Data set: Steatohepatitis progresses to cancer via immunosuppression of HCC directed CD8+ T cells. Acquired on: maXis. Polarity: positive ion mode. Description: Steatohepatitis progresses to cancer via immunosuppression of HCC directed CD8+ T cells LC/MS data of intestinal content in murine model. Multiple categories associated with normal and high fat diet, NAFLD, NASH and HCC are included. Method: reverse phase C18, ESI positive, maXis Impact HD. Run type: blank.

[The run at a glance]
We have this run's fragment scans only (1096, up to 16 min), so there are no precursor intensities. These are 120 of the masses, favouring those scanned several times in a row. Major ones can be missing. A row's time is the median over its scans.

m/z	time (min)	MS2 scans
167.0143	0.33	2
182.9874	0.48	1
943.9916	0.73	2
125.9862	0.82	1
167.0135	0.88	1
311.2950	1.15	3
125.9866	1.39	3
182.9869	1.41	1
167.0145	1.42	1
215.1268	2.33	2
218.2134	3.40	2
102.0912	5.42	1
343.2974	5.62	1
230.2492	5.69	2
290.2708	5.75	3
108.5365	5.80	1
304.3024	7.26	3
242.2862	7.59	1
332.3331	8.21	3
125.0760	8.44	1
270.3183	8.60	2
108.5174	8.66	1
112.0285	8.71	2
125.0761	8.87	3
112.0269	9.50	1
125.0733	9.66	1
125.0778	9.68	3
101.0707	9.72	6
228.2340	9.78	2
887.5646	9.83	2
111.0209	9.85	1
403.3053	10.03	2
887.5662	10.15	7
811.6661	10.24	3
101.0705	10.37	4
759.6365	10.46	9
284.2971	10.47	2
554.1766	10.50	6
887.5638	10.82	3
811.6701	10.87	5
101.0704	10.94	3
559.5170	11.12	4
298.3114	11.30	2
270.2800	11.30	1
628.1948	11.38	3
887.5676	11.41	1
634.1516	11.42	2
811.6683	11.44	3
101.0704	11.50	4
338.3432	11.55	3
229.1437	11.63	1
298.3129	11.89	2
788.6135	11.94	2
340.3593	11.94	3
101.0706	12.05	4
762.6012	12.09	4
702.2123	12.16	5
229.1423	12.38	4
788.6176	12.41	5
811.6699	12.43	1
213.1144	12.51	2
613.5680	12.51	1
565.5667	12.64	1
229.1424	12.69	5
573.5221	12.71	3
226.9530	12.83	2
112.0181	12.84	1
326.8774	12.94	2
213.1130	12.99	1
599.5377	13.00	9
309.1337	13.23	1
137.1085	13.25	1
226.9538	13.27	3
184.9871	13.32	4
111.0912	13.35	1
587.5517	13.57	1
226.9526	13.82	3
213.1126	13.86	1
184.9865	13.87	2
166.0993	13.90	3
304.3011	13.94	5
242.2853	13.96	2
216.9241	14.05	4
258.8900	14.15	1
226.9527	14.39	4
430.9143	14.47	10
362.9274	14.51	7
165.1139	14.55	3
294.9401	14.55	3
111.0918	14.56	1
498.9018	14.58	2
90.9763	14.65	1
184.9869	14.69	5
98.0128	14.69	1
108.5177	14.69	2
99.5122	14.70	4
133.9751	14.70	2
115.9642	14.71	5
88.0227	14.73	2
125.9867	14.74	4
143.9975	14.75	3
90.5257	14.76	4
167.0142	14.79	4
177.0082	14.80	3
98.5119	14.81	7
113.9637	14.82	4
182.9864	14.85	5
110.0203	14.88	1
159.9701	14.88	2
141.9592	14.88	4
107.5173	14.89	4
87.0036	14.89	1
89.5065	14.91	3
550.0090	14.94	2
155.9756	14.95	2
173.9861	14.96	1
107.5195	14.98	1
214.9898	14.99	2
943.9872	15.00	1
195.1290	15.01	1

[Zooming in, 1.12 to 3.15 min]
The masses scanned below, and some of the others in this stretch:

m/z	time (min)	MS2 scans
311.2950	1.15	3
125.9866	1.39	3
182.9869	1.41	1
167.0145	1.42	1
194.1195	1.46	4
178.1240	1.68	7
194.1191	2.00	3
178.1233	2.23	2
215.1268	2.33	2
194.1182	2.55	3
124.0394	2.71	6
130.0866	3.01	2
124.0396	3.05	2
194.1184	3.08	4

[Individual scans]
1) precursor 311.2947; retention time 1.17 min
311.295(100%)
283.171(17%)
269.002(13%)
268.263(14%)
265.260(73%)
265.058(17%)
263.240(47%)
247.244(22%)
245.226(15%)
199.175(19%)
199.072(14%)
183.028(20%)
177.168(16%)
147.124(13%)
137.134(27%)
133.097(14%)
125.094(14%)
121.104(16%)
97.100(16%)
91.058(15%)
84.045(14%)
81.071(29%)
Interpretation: Best ion formula, uncertain: C20H39O2+. Some main peaks are unassigned, so the spectrum may be mixed.

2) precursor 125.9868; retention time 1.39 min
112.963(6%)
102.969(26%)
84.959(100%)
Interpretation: Likely inorganic or metal-containing ion. Estimated probability 0.80.

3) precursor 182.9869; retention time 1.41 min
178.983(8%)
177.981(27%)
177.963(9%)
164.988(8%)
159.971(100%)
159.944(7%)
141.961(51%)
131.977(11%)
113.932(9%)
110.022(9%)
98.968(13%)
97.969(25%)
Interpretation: Likely inorganic or metal-containing ion. Estimated probability 0.80.

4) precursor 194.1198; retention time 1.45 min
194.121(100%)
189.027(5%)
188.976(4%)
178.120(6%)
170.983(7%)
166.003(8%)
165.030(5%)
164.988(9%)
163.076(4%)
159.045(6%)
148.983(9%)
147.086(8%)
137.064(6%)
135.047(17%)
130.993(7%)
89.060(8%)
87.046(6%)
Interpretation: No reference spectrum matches. No confident formula. Neutral losses: C3H9N to 135.047. By mass alone: 89.060 C4H9O2+. Possible markers: 89.060 (polyethylene glycol unit).

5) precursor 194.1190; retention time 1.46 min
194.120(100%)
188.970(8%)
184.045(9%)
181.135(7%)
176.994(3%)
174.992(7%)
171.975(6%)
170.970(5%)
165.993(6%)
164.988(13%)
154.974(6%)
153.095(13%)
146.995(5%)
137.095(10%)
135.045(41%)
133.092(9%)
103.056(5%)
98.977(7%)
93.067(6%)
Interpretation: Best ion formula, uncertain: C11H16NO2+. A better scan would help confirm this.

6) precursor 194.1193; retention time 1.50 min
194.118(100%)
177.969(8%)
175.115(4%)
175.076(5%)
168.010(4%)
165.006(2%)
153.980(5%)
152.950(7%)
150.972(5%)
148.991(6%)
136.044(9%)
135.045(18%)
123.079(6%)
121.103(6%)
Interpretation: Composition C11H16NO2+; not identified further. A better scan would help confirm this.

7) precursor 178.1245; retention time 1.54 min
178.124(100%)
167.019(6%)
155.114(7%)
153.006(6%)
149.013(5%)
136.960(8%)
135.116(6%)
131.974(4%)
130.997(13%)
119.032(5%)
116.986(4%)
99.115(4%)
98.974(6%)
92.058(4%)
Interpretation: Best ion formula, uncertain: C11H16NO+. A better scan would help confirm this.

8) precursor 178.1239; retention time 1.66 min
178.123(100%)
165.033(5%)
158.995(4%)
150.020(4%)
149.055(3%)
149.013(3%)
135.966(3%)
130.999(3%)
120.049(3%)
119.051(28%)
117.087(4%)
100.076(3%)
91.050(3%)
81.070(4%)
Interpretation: Composition C11H16NO+; not identified further. A better scan would help confirm this. Estimated probability 0.97.
Possible structures for C11H16NO [M]+ (probability): trimethyl(phenacyl)azanium, C[N+](C)(C)CC(=O)c1ccccc1 14%; trimethyl-(4-methylbenzoyl)azanium, Cc1ccc(C(=O)[N+](C)(C)C)cc1 9%; (2-formylphenyl)methyl-trimethylazanium, C[N+](C)(C)Cc1ccccc1C=O 8%; [(E)-2-(4-hydroxyphenyl)ethenyl]-trimethylazanium, C[N+](C)(C)C=Cc1ccc(O)cc1 4%; none of these 65%
Peak assignments: 178.123 precursor; 119.051 C8H7O+ (C3H9N lost); 100.076 C5H10NO+ (C6H6 lost); 81.070 C6H9+ (C5H7NO lost)

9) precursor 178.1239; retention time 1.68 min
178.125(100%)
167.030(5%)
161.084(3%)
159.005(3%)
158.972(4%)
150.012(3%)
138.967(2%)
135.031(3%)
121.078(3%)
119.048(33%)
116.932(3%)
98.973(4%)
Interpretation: Best ion formula, uncertain: C11H16NO+. A better scan would help confirm this. Estimated probability 0.89.
Peak assignments: 178.125 precursor; 119.048 C8H7O+ (C3H9N lost)

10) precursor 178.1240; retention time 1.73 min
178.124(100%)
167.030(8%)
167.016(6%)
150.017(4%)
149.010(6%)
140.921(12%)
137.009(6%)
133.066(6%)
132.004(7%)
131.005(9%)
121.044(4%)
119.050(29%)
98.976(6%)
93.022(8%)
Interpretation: Composition C11H16NO+; not identified further. A better scan would help confirm this.

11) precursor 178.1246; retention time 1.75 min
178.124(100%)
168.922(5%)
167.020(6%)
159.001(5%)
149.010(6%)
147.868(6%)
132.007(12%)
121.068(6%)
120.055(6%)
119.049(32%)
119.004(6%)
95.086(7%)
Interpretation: Composition C11H16NO+; not identified further. A better scan would help confirm this.

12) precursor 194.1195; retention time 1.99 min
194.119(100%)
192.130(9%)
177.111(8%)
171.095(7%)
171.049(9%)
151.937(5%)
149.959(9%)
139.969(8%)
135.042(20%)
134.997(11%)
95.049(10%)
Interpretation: Best ion formula, uncertain: C11H16NO2+. A better scan would help confirm this.

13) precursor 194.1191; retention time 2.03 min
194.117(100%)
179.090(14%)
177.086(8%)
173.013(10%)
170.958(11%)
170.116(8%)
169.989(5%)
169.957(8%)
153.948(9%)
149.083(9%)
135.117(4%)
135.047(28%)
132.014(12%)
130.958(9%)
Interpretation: Best ion formula, uncertain: C11H16NO2+. A better scan would help confirm this.

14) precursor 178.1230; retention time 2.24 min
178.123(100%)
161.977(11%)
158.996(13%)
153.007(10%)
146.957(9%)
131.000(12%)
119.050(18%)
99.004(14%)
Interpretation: Composition C11H16NO+; not identified further. A better scan would help confirm this.

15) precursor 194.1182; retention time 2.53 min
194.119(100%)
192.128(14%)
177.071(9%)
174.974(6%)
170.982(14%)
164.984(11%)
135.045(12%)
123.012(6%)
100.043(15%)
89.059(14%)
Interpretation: Composition C11H16NO2+; not identified further. A better scan would help confirm this.

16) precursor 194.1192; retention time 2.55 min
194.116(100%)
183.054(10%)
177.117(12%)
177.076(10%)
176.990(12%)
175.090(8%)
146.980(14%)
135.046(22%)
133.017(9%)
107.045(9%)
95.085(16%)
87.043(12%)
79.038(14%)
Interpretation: Composition C11H16NO2+; not identified further. A better scan would help confirm this.

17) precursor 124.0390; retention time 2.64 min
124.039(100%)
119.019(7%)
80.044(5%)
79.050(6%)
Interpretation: Best ion formula, uncertain: C6H6NO2+. A better scan would help confirm this.

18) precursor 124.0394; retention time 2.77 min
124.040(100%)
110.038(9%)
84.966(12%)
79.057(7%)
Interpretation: Best ion formula, uncertain: C6H6NO2+. A better scan would help confirm this.

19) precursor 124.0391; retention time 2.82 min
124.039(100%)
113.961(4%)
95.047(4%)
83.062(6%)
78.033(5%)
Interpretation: Best ion formula, uncertain: C6H6NO2+. A better scan would help confirm this.

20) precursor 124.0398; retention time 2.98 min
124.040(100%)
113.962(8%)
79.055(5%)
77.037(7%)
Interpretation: Composition C6H6NO2+; not identified further. A better scan would help confirm this.

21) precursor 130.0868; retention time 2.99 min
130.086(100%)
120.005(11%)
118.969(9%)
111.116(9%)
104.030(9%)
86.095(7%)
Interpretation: Best ion formula, uncertain: C6H12NO2+.

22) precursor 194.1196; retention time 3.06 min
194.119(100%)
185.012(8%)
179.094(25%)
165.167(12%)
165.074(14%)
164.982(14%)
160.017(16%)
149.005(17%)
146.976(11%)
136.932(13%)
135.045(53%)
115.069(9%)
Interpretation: Best ion formula, uncertain: C11H16NO2+. A better scan would help confirm this.

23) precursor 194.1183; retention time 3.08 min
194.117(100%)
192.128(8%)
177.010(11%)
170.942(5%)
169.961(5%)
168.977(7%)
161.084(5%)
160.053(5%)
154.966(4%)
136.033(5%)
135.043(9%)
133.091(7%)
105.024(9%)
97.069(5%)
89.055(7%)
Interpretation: Best ion formula, uncertain: C11H16NO2+. A better scan would help confirm this.

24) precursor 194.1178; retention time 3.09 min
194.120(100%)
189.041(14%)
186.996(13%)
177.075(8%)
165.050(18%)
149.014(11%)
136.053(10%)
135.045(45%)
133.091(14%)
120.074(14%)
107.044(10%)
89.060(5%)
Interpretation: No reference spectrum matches. No confident formula. Neutral losses: C3H9N to 135.045. By mass alone: 89.060 C4H9O2+.

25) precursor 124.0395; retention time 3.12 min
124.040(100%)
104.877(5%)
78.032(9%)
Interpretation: Likely formula C6H5NO2 ([M+H]+, ion C6H6NO2+). A better scan would help confirm this. Estimated probability 0.84.
Possible structures for C6H5NO2 [M+H]+ (probability): Picolinic acid, O=C(O)c1ccccn1 33%; none of these 67%
Peak assignments: 124.040 precursor; 78.032 C5H4N+ (CH2O2 lost)

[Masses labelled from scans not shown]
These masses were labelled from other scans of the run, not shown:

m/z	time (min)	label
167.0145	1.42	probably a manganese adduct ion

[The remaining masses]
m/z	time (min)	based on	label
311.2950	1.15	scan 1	tentatively C20H39O2+ (the spectrum may be mixed)
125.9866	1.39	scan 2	probably an inorganic or metal-containing ion
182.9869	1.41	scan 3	probably an inorganic or metal-containing ion
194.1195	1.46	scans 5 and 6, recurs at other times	tentatively C11H16NO2+ (perhaps background, or a peak's tail)
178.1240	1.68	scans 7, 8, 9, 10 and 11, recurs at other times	tentatively C11H16NO+ (perhaps background, or a peak's tail)
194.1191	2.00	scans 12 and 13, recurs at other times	tentatively C11H16NO2+ (perhaps background, or a peak's tail)
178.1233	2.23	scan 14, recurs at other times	probably C11H16NO+ (perhaps background, or a peak's tail)
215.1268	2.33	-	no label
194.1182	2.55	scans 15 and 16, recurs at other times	probably C11H16NO2+ (perhaps background, or a peak's tail)
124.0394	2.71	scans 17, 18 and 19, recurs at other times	tentatively C6H6NO2+ (perhaps background, or a peak's tail)
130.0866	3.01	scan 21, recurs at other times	tentatively C6H12NO2+ (perhaps background, or a peak's tail)
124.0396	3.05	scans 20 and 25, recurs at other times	probably C6H5NO2 [M+H]+ (perhaps background, or a peak's tail)
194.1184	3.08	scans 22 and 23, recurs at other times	tentatively C11H16NO2+ (perhaps background, or a peak's tail)